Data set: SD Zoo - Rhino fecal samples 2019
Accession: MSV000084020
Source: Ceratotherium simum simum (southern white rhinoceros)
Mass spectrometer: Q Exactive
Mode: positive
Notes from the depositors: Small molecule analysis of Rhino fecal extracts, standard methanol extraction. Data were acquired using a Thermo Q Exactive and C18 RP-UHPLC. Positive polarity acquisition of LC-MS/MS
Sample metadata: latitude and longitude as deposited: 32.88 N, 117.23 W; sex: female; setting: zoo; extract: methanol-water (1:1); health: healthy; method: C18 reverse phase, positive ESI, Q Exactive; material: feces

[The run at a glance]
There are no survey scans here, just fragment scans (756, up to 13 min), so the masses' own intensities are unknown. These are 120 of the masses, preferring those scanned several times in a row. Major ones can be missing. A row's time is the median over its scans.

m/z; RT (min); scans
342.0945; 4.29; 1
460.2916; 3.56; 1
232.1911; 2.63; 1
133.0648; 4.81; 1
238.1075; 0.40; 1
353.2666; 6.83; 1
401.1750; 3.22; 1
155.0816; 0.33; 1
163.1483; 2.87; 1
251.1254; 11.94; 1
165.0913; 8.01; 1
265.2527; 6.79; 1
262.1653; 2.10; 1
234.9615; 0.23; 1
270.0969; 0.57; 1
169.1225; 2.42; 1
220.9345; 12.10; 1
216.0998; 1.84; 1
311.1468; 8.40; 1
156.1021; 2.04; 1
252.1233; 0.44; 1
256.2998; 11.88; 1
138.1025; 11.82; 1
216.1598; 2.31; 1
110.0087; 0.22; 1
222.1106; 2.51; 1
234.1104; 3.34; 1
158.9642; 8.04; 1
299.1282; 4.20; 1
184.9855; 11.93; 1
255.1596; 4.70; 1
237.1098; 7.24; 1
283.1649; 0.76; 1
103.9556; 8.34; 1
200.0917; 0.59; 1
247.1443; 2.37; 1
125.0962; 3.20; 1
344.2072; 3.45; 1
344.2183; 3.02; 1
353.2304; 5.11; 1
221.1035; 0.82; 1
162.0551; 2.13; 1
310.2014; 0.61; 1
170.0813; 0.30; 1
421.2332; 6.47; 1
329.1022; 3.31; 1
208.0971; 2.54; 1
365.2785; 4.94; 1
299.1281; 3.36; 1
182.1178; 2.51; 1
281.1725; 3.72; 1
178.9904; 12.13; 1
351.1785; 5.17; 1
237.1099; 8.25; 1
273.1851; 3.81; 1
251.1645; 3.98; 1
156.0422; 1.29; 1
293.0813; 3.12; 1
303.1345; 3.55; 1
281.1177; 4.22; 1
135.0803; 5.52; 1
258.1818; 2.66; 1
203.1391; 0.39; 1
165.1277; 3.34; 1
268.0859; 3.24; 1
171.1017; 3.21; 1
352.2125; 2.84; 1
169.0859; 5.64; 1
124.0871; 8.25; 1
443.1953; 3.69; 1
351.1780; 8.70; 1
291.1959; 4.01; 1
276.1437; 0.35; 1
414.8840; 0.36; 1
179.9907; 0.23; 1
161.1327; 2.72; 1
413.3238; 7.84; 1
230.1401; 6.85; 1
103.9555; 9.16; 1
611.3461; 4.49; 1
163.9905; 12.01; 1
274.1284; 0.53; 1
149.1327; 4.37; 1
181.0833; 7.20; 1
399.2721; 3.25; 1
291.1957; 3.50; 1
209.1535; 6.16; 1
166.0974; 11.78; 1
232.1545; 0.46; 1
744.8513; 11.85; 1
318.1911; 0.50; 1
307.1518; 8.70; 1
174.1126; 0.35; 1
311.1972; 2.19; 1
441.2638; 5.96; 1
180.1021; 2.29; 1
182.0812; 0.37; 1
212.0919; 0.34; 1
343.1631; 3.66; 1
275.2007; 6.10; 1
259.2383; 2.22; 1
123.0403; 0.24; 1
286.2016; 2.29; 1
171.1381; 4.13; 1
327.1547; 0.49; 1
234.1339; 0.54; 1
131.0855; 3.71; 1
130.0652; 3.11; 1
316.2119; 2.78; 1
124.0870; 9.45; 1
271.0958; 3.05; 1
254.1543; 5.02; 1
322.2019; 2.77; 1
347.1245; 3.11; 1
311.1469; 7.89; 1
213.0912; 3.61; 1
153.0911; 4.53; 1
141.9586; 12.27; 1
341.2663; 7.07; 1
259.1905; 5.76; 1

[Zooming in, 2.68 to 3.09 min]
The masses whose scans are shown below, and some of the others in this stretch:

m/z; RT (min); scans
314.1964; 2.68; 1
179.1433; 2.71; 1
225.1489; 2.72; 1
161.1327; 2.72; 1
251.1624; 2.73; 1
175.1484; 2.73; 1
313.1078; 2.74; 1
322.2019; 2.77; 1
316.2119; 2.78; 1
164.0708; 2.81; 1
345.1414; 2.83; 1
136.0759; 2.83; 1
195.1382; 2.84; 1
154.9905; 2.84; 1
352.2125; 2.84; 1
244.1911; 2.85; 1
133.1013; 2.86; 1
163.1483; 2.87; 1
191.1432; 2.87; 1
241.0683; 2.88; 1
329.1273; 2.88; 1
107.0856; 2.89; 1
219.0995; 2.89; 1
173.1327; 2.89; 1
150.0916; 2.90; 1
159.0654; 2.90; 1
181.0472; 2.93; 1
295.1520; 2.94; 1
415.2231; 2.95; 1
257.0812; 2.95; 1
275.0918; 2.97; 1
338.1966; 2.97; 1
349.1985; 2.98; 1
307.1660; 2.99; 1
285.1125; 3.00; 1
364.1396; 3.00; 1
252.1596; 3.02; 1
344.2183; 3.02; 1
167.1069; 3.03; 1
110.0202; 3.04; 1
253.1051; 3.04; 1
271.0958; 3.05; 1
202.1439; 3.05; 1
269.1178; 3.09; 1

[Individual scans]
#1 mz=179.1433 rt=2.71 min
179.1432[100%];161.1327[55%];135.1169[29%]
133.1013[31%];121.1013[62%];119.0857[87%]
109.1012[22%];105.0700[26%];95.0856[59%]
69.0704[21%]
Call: Ion formula C12H19O+; adduct and structure open.
Fragment ions:
  m/z 69.0704 C5H9+
  m/z 95.0856 C7H11+ loss of C5H8O
  m/z 105.0700 C8H9+ loss of C4H10O
  m/z 109.1012 C8H13+ loss of C4H6O
  m/z 119.0857 C9H11+ loss of C3H8O
  m/z 121.1013 C9H13+ loss of C3H6O
  m/z 133.1013 C10H13+ loss of C2H6O
  m/z 135.1169 C10H15+ loss of C2H4O
  m/z 161.1327 C12H17+ loss of H2O
  m/z 179.1432 C12H19O+ (precursor)

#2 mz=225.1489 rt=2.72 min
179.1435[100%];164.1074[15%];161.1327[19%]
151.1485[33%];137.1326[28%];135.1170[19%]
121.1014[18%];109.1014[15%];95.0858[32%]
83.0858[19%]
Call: C13H21O3+; most likely C13H20O3 as [M+H]+. No structure assigned.
Fragment ions:
  m/z 83.0858 C6H11+
  m/z 95.0858 C7H11+
  m/z 109.1014 C8H13+
  m/z 121.1014 C9H13+
  m/z 135.1170 C10H15+ loss of C3H6O3
  m/z 137.1326 C10H17+ loss of C3H4O3
  m/z 151.1485 C11H19+ loss of C2H2O3
  m/z 161.1327 C12H17+ loss of CH2O2 + H2O
  m/z 179.1435 C12H19O+ loss of CH2O2

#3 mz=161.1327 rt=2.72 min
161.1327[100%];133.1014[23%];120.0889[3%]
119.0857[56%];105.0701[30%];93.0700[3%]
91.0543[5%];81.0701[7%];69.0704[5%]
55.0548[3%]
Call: Ion formula C12H17+; adduct and structure open.
Fragment ions:
  m/z 55.0548 C4H7+
  m/z 69.0704 C5H9+ loss of C7H8
  m/z 81.0701 C6H9+ loss of C6H8
  m/z 91.0543 C7H7+ loss of C5H10
  m/z 93.0700 C7H9+ loss of C5H8
  m/z 105.0701 C8H9+ loss of C4H8
  m/z 119.0857 C9H11+ loss of C3H6
  m/z 133.1014 C10H13+ loss of C2H4
  m/z 161.1327 C12H17+ (precursor)

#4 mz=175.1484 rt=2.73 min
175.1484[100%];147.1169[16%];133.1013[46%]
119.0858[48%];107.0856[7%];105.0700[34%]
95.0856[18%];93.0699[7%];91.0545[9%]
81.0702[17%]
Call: The ion is best explained as C13H19+.
Fragment ions:
  m/z 81.0702 C6H9+ loss of C7H10
  m/z 91.0545 C7H7+ loss of C6H12
  m/z 93.0699 C7H9+ loss of C6H10
  m/z 95.0856 C7H11+ loss of C6H8
  m/z 105.0700 C8H9+ loss of C5H10
  m/z 107.0856 C8H11+ loss of C5H8
  m/z 119.0858 C9H11+ loss of C4H8
  m/z 133.1013 C10H13+ loss of C3H6
  m/z 147.1169 C11H15+ loss of C2H4
  m/z 175.1484 C13H19+ (precursor)

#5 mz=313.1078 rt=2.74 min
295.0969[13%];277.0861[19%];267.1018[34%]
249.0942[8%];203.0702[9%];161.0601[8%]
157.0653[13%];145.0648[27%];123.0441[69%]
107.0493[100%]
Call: Ion formula C18H17O5+; adduct and structure open.
Fragment ions:
  m/z 107.0493 C7H7O+
  m/z 123.0441 C7H7O2+
  m/z 145.0648 C10H9O+
  m/z 157.0653 C11H9O+
  m/z 161.0601 C10H9O2+
  m/z 203.0702 C12H11O3+
  m/z 267.1018 C17H15O3+ loss of CH2O2
  m/z 277.0861 C18H13O3+ loss of 2 H2O
  m/z 295.0969 C18H15O4+ loss of H2O

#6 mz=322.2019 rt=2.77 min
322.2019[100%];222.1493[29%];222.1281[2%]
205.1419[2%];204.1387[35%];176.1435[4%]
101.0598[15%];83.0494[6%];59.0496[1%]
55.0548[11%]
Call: Ion formula C18H28NO4+; adduct and structure open.
Fragment ions:
  m/z 55.0548 C4H7+
  m/z 59.0496 C3H7O+
  m/z 83.0494 C5H7O+
  m/z 101.0598 C5H9O2+
  m/z 176.1435 C12H18N+
  m/z 204.1387 C13H18NO+
  m/z 222.1281 C16H16N+
  m/z 222.1493 C13H20NO2+
  m/z 322.2019 C18H28NO4+ (precursor)

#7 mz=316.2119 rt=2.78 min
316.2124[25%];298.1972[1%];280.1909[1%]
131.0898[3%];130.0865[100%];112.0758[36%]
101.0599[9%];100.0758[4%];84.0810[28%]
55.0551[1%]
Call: C16H30NO5+; most likely C16H29NO5 as [M+H]+. No structure assigned.
Fragment ions:
  m/z 84.0810 C5H10N+
  m/z 101.0599 C5H9O2+
  m/z 112.0758 C6H10NO+
  m/z 130.0865 C6H12NO2+
  m/z 316.2124 C16H30NO5+ (precursor)

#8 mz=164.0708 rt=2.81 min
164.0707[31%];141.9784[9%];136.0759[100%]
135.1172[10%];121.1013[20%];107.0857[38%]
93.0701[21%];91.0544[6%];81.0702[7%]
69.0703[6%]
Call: Ion formula C9H10NO2+; adduct and structure open.
Fragment ions:
  m/z 81.0702 C6H9+ loss of C3HNO2
  m/z 91.0544 C7H7+ loss of C2H3NO2
  m/z 93.0701 C7H9+ loss of C2HNO2
  m/z 136.0759 C8H10NO+ loss of CO
  m/z 164.0707 C9H10NO2+ (precursor)
Ranked candidates for C9H11NO3 [M+H-H2O]+:
  Tyrosine, NC(Cc1ccc(O)cc1)C(=O)O (15%)
  2-(2-imino-6-oxocyclohexylidene)propanoic acid, CC(C(=O)O)=C1C(=N)CCCC1=O (5%)
  CC(=O)c1c(CO)cnc(C)c1O (4%)
  3-Hydroxyphenylalanine, NC(Cc1cccc(O)c1)C(=O)O (3%)
  none of these (73%)

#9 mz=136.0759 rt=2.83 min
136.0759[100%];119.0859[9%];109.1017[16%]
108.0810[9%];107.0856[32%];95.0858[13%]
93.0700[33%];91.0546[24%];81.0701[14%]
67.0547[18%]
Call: Ion formula C8H10NO+; adduct and structure open.
Fragment ions:
  m/z 67.0547 C5H7+ loss of C3H3NO
  m/z 81.0701 C6H9+ loss of C2HNO
  m/z 91.0546 C7H7+ loss of CH3NO
  m/z 93.0700 C7H9+ loss of HNCO
  m/z 108.0810 C7H10N+ loss of CO
  m/z 136.0759 C8H10NO+ (precursor)

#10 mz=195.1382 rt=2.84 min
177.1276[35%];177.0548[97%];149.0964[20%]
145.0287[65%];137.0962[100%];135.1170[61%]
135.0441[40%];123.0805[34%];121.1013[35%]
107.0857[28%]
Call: Ion formula C12H19O2+; adduct and structure open.
Fragment ions:
  m/z 107.0857 C8H11+ loss of C4H8O2
  m/z 121.1013 C9H13+ loss of C3H6O2
  m/z 123.0805 C8H11O+ loss of C4H8O
  m/z 135.1170 C10H15+ loss of C2H4O2
  m/z 137.0962 C9H13O+ loss of C3H6O
  m/z 149.0964 C10H13O+ loss of C2H6O
  m/z 177.1276 C12H17O+ loss of H2O

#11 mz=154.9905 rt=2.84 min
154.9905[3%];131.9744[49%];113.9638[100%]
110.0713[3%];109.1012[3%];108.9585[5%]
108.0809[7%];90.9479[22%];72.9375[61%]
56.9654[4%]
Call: Reads as inorganic or metal-containing ion.

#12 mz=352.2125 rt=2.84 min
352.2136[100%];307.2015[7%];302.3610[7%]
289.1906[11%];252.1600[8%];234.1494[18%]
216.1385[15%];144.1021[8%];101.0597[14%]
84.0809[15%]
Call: Tentative composition C19H30NO5+. This scan alone may not settle the call.
Fragment ions:
  m/z 84.0809 C5H10N+
  m/z 101.0597 C5H9O2+
  m/z 144.1021 C7H14NO2+
  m/z 216.1385 C14H18NO+
  m/z 234.1494 C14H20NO2+
  m/z 252.1600 C14H22NO3+
  m/z 352.2136 C19H30NO5+ (precursor)

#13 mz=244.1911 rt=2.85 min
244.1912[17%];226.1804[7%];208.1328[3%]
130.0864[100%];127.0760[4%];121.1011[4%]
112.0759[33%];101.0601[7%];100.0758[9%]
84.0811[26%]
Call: C13H26NO3+; most likely C13H25NO3 as [M+H]+. No structure assigned.
Fragment ions:
  m/z 84.0811 C5H10N+
  m/z 100.0758 C5H10NO+
  m/z 101.0601 C5H9O2+
  m/z 112.0759 C6H10NO+
  m/z 130.0864 C6H12NO2+
  m/z 226.1804 C13H24NO2+ loss of H2O
  m/z 244.1912 C13H26NO3+ (precursor)

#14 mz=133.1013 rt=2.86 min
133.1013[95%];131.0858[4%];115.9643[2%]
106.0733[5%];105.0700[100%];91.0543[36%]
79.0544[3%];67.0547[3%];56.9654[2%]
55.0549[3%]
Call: Ion formula C10H13+; adduct and structure open.
Fragment ions:
  m/z 91.0543 C7H7+ loss of C3H6
  m/z 105.0700 C8H9+ loss of C2H4
  m/z 133.1013 C10H13+ (precursor)

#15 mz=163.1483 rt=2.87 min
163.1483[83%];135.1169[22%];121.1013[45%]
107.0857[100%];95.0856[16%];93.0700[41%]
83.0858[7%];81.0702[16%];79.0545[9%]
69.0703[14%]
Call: Ion formula C12H19+; adduct and structure open.
Fragment ions:
  m/z 69.0703 C5H9+ loss of C7H10
  m/z 79.0545 C6H7+ loss of C6H12
  m/z 81.0702 C6H9+ loss of C6H10
  m/z 83.0858 C6H11+ loss of C6H8
  m/z 93.0700 C7H9+ loss of C5H10
  m/z 95.0856 C7H11+ loss of C5H8
  m/z 107.0857 C8H11+ loss of C4H8
  m/z 121.1013 C9H13+ loss of C3H6
  m/z 135.1169 C10H15+ loss of C2H4
  m/z 163.1483 C12H19+ (precursor)

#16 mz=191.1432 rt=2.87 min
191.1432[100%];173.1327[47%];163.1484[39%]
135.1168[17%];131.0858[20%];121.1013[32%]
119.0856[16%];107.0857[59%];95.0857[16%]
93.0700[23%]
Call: Ion formula C13H19O+; adduct and structure open.
Fragment ions:
  m/z 93.0700 C7H9+ loss of C6H10O
  m/z 95.0857 C7H11+ loss of C6H8O
  m/z 107.0857 C8H11+ loss of C5H8O
  m/z 119.0856 C9H11+ loss of C4H8O
  m/z 121.1013 C9H13+ loss of C4H6O
  m/z 131.0858 C10H11+ loss of C3H8O
  m/z 135.1168 C10H15+ loss of C3H4O
  m/z 163.1484 C12H19+ loss of CO
  m/z 173.1327 C13H17+ loss of H2O
  m/z 191.1432 C13H19O+ (precursor)

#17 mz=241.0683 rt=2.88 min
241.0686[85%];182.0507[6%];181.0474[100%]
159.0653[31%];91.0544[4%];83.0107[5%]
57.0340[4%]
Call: [M+Na]+ of C9H14O6: triacetin, CC(=O)OCC(COC(C)=O)OC(C)=O. Likely class: Glycerolipids.
Fragment ions:
  m/z 83.0107 C2H4NaO2+
  m/z 159.0653 C7H11O4+ loss of C2H3NaO2
  m/z 181.0474 C7H10NaO4+ loss of C2H4O2
  m/z 241.0686 C9H14NaO6+ (precursor)
Ranked candidates for C9H14O6 [M+Na]+:
  triacetin, CC(=O)OCC(COC(C)=O)OC(C)=O (90%)
  none of these (10%)

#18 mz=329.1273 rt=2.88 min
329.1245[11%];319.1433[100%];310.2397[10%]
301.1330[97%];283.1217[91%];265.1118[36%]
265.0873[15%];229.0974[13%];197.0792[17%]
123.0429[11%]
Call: Losses from the precursor: CO to 301.1330, CH2O2 to 283.1217, CH2O2 + H2O to 265.1118. No confident formula. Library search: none.

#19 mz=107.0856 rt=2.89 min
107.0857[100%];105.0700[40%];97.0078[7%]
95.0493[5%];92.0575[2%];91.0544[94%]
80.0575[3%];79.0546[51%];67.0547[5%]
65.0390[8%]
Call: Ion formula C8H11+; adduct and structure open.
Fragment ions:
  m/z 65.0390 C5H5+ loss of C3H6
  m/z 67.0547 C5H7+ loss of C3H4
  m/z 79.0546 C6H7+ loss of C2H4
  m/z 91.0544 C7H7+ loss of CH4
  m/z 107.0857 C8H11+ (precursor)

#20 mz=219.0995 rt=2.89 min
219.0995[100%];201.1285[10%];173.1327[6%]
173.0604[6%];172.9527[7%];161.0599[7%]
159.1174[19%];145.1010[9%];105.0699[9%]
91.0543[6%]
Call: Tentative composition C11H16NaO3+.

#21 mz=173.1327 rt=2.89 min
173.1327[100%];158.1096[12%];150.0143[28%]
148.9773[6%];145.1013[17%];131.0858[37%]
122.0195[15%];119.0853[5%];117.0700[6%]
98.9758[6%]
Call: Ion formula C13H17+; adduct and structure open.
Fragment ions:
  m/z 117.0700 C9H9+ loss of C4H8
  m/z 119.0853 C9H11+ loss of C4H6
  m/z 131.0858 C10H11+ loss of C3H6
  m/z 145.1013 C11H13+ loss of C2H4
  m/z 158.1096 C12H14+•
  m/z 173.1327 C13H17+ (precursor)
Ranked candidates:
  4,6,7-trimethyl-1,2,3,4-tetrahydronaphthalen-1-ol, Cc1cc2c(cc1C)C(O)CCC2C as [M+H-H2O]+ (8%)
  1,1,6-Trimethyl-1,2-dihydronaphthalene, Cc1ccc2c(c1)C=CCC2(C)C as [M+H]+ (6%)
  2,2,4,7-tetramethyl-1,3-dihydroinden-1-ol, Cc1ccc(C)c2c1CC(C)(C)C2O as [M+H-H2O]+ (5%)
  none of these (81%)

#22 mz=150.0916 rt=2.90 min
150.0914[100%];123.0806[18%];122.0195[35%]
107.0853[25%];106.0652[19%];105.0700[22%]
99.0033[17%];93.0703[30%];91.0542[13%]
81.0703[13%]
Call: Ion formula C9H12NO+; adduct and structure open.
Fragment ions:
  m/z 81.0703 C6H9+ loss of C3H3NO
  m/z 91.0542 C7H7+ loss of C2H5NO
  m/z 93.0703 C7H9+ loss of C2H3NO
  m/z 105.0700 C8H9+ loss of CH3NO
  m/z 106.0652 C7H8N+ loss of C2H4O
  m/z 107.0853 C8H11+ loss of HNCO
  m/z 123.0806 C8H11O+ loss of HCN
  m/z 150.0914 C9H12NO+ (precursor)

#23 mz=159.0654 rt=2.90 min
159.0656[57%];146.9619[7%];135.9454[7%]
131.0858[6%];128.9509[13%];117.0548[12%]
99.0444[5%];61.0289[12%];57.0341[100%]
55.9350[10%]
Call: Tentative composition C7H11O4+. May be an in-source fragment.
Fragment ions:
  m/z 57.0341 C3H5O+
  m/z 61.0289 C2H5O2+ loss of C5H6O2
  m/z 99.0444 C5H7O2+ loss of C2H4O2
  m/z 117.0548 C5H9O3+ loss of C2H2O
  m/z 159.0656 C7H11O4+ (precursor)

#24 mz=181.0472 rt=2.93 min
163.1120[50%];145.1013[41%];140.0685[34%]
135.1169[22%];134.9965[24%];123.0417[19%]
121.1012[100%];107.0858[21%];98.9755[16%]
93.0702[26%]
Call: Ion formula C7H10NaO4+; adduct and structure open. May be an in-source fragment. Some main peaks are unassigned, so the spectrum may be mixed.

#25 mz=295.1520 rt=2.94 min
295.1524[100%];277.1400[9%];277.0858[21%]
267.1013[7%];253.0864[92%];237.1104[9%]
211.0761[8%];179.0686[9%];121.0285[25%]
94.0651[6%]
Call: Tentative composition C14H24NaO5+. This scan alone may not settle the call.

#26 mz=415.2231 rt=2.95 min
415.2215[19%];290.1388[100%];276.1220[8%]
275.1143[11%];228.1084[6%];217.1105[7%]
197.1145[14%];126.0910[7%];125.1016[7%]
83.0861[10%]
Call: Tentative composition C23H31N2O5+. This scan alone may not settle the call.
Fragment ions:
  m/z 83.0861 C6H11+
  m/z 126.0910 C7H12NO+
  m/z 290.1388 C16H20NO4+
  m/z 415.2215 C23H31N2O5+ (precursor)

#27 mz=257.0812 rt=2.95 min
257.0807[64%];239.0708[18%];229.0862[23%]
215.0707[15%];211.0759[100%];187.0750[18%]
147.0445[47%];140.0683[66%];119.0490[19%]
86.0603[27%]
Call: Ion formula C15H13O4+; adduct and structure open.
Fragment ions:
  m/z 119.0490 C8H7O+
  m/z 147.0445 C9H7O2+
  m/z 187.0750 C12H11O2+ loss of C3H2O2
  m/z 211.0759 C14H11O2+ loss of CH2O2
  m/z 215.0707 C13H11O3+ loss of C2H2O
  m/z 229.0862 C14H13O3+ loss of CO
  m/z 239.0708 C15H11O3+ loss of H2O
  m/z 257.0807 C15H13O4+ (precursor)

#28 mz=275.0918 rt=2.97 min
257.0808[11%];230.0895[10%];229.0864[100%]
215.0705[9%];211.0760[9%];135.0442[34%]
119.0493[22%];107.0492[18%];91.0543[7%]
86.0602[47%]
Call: C15H15O5+; most likely C15H14O5 as [M+H]+. No structure assigned. Likely class: Stilbenes.
Fragment ions:
  m/z 91.0543 C7H7+
  m/z 107.0492 C7H7O+
  m/z 119.0493 C8H7O+
  m/z 135.0442 C8H7O2+
  m/z 211.0760 C14H11O2+ loss of CH2O2 + H2O
  m/z 215.0705 C13H11O3+ loss of C2H4O2
  m/z 229.0864 C14H13O3+ loss of CH2O2
  m/z 257.0808 C15H13O4+ loss of H2O

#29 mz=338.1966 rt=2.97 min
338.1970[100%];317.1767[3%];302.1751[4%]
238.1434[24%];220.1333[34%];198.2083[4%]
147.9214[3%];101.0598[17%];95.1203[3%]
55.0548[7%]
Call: Ion formula C18H28NO5+; adduct and structure open.
Fragment ions:
  m/z 55.0548 C4H7+
  m/z 101.0598 C5H9O2+
  m/z 220.1333 C13H18NO2+
  m/z 238.1434 C13H20NO3+
  m/z 302.1751 C18H24NO3+ loss of 2 H2O
  m/z 338.1970 C18H28NO5+ (precursor)
Ranked candidates for C18H27NO5 [M+H]+:
  Neosarranicine, CC=C(C)C(=O)OC1CCN2CCC(COC(=O)C(=CC)CO)C12 (11%)
  3,6-tigloyloxy-7-hydroxytropane, CC=C(C)C(=O)OC1CC2C(O)C(OC(=O)C(C)=CC)C(C1)N2C (6%)
  none of these (83%)

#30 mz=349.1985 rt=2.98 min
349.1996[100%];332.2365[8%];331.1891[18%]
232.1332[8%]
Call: Tentative composition C18H30NaO5+. This scan alone may not settle the call.
Fragment ions:
  m/z 331.1891 C18H28NaO4+ loss of H2O
  m/z 349.1996 C18H30NaO5+ (precursor)

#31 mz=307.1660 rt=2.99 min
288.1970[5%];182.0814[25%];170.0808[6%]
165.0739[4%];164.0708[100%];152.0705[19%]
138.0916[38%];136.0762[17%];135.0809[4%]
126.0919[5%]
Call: Ion formula C16H23N2O4+; adduct and structure open.
Fragment ions:
  m/z 126.0919 C7H12NO+
  m/z 135.0809 C9H11O+
  m/z 136.0762 C8H10NO+
  m/z 138.0916 C8H12NO+
  m/z 152.0705 C8H10NO2+
  m/z 164.0708 C9H10NO2+
  m/z 170.0808 C8H12NO3+
  m/z 182.0814 C9H12NO3+

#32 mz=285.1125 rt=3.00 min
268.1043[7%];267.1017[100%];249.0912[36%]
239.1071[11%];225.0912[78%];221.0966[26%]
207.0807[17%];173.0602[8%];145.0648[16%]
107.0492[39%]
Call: Ion formula C17H17O4+; adduct and structure open.
Fragment ions:
  m/z 107.0492 C7H7O+
  m/z 145.0648 C10H9O+
  m/z 173.0602 C11H9O2+
  m/z 207.0807 C15H11O+ loss of C2H6O3
  m/z 221.0966 C16H13O+ loss of CH2O2 + H2O
  m/z 225.0912 C15H13O2+ loss of C2H4O2
  m/z 239.1071 C16H15O2+ loss of CH2O2
  m/z 249.0912 C17H13O2+ loss of 2 H2O
  m/z 267.1017 C17H15O3+ loss of H2O

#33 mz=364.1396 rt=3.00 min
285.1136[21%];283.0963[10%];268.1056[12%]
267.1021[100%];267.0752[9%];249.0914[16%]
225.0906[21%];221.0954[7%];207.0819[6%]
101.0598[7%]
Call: C18H22NO7+; most likely C18H18O7 as [M+NH4]+. No structure assigned. This scan alone may not settle the call.
Fragment ions:
  m/z 101.0598 C5H9O2+
  m/z 221.0954 C16H13O+
  m/z 225.0906 C15H13O2+
  m/z 249.0914 C17H13O2+
  m/z 267.1021 C17H15O3+
  m/z 283.0963 C17H15O4+
  m/z 285.1136 C17H17O4+ loss of CH5NO3
Ranked candidates for C18H18O7 [M+NH4]+:
  Inumakilactone B, C=CC1OC(=O)C=C2C3(C)C4OC4C(O)C4(C)C(=O)OC(C43)C3OC213 (10%)
  Icacenone, O=C1CC2C(CC3OC(=O)C4C3C23COC4(O)C(O)C3)c2occc21 (3%)
  O=C(O)CCCC1=C(CCCC(=O)O)C(=O)c2c(O)cccc2C1=O (3%)
  none of these (84%)

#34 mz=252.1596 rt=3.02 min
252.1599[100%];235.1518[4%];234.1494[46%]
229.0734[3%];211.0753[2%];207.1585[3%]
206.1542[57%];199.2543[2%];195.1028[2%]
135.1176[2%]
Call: C14H22NO3+; most likely C14H21NO3 as [M+H]+. No structure assigned.
Fragment ions:
  m/z 195.1028 C11H15O3+ loss of C3H7N
  m/z 206.1542 C13H20NO+ loss of CH2O2
  m/z 234.1494 C14H20NO2+ loss of H2O
  m/z 252.1599 C14H22NO3+ (precursor)
Ranked candidates for C14H21NO3 [M+H]+:
  CC(C)CC(NCCc1ccc(O)cc1)C(=O)O (10%)
  8-(5-hydroxy-6-methyl-2-pyridinyl)octanoic acid, Cc1nc(CCCCCCCC(=O)O)ccc1O (6%)
  2-[(2-hydroxy-2-phenylethyl)amino]-4-methylpentanoic acid, CC(C)CC(NCC(O)c1ccccc1)C(=O)O (5%)
  none of these (79%)

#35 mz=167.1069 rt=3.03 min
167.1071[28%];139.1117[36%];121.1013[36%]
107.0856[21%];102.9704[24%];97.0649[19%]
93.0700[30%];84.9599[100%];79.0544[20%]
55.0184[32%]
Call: Ion formula C10H15O2+; adduct and structure open.
Fragment ions:
  m/z 55.0184 C3H3O+
  m/z 79.0544 C6H7+ loss of C4H8O2
  m/z 93.0700 C7H9+ loss of C3H6O2
  m/z 97.0649 C6H9O+ loss of C4H6O
  m/z 107.0856 C8H11+ loss of C2H4O2
  m/z 121.1013 C9H13+ loss of CH2O2
  m/z 139.1117 C9H15O+ loss of CO
  m/z 167.1071 C10H15O2+ (precursor)

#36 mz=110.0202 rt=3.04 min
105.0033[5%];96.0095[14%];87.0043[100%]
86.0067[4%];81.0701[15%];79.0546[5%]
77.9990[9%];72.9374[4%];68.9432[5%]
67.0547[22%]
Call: Reads as inorganic or metal-containing ion. This scan alone may not settle the call.

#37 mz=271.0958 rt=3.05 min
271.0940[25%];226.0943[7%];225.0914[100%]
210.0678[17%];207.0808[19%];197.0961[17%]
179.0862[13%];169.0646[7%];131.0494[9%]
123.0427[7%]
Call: C16H15O4+; most likely C16H14O4 as [M+H]+. No structure assigned.
Fragment ions:
  m/z 131.0494 C9H7O+
  m/z 169.0646 C12H9O+
  m/z 179.0862 C14H11+ loss of C2H4O4
  m/z 197.0961 C14H13O+ loss of C2H2O3
  m/z 207.0808 C15H11O+ loss of CH2O2 + H2O
  m/z 210.0678 C14H10O2+•
  m/z 225.0914 C15H13O2+ loss of CH2O2
  m/z 271.0940 C16H15O4+ (precursor)
Ranked candidates for C16H14O4 [M+H]+:
  2-(6-hydroxy-9H-xanthen-3-yl)propanoic acid, CC(C(=O)O)c1ccc2c(c1)Oc1cc(O)ccc1C2 (15%)
  O=C(O)Cc1cc(O)cc(C=Cc2ccc(O)cc2)c1 (8%)
  2-[3-(3-hydroxybenzoyl)phenyl]propanoic acid, CC(C(=O)O)c1cccc(C(=O)c2cccc(O)c2)c1 (3%)
  none of these (74%)

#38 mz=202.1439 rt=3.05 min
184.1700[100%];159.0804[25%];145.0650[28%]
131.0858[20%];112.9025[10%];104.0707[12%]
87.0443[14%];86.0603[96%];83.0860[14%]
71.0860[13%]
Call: Tentative composition C10H20NO3+.
Fragment ions:
  m/z 71.0860 C5H11+
  m/z 83.0860 C6H11+
  m/z 86.0603 C4H8NO+
  m/z 87.0443 C4H7O2+
  m/z 104.0707 C4H10NO2+ loss of C6H10O
  m/z 131.0858 C10H11+

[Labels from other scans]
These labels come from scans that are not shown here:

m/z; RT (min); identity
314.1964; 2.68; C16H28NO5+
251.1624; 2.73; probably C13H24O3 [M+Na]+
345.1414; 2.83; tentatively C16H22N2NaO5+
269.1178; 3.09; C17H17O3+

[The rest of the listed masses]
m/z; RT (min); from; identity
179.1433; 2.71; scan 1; C12H19O+
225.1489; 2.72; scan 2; probably C13H20O3 [M+H]+
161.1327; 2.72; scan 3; C12H17+
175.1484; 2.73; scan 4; C13H19+
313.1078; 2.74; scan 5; C18H17O5+
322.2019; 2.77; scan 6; C18H28NO4+
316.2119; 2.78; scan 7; probably C16H29NO5 [M+H]+
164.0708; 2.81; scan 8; C9H10NO2+
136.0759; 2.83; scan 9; C8H10NO+
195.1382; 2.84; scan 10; C12H19O2+
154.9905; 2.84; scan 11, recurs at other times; probably an inorganic or metal-containing ion (perhaps background, or a peak's tail)
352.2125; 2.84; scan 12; tentatively C19H30NO5+
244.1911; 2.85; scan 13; probably C13H25NO3 [M+H]+
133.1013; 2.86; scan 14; C10H13+
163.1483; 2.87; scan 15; C12H19+
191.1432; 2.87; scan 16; C13H19O+
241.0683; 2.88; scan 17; triacetin, C9H14O6 [M+Na]+
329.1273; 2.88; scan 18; unlabelled
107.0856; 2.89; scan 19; C8H11+
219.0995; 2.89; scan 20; tentatively C11H16NaO3+
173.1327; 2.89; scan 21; C13H17+
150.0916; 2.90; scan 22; C9H12NO+
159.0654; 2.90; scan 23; tentatively C7H11O4+
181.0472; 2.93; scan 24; probably C7H10NaO4+ (the spectrum may be mixed)
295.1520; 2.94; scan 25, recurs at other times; tentatively C14H24NaO5+ (perhaps background, or a peak's tail)
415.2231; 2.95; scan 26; tentatively C23H31N2O5+
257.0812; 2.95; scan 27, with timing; probably [M+H-H2O]+ of the molecule that gives 275.0918 (C15H14O5)
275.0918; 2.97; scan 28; probably C15H14O5 [M+H]+
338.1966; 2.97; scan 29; C18H28NO5+
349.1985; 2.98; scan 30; tentatively C18H30NaO5+
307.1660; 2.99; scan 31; C16H23N2O4+
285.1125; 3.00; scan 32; C17H17O4+
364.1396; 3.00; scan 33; probably C18H18O7 [M+NH4]+
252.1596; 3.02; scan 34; probably C14H21NO3 [M+H]+
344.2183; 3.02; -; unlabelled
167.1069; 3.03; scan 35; C10H15O2+
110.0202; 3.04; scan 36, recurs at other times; probably an inorganic or metal-containing ion (perhaps background, or a peak's tail)
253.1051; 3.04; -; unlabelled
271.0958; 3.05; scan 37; probably C16H14O4 [M+H]+
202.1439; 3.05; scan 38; tentatively C10H20NO3+

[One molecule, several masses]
- At 2.97 min, 2 masses probably come from one molecule, C15H14O5: 275.0918 [M+H]+ and 257.0812 [M+H-H2O]+.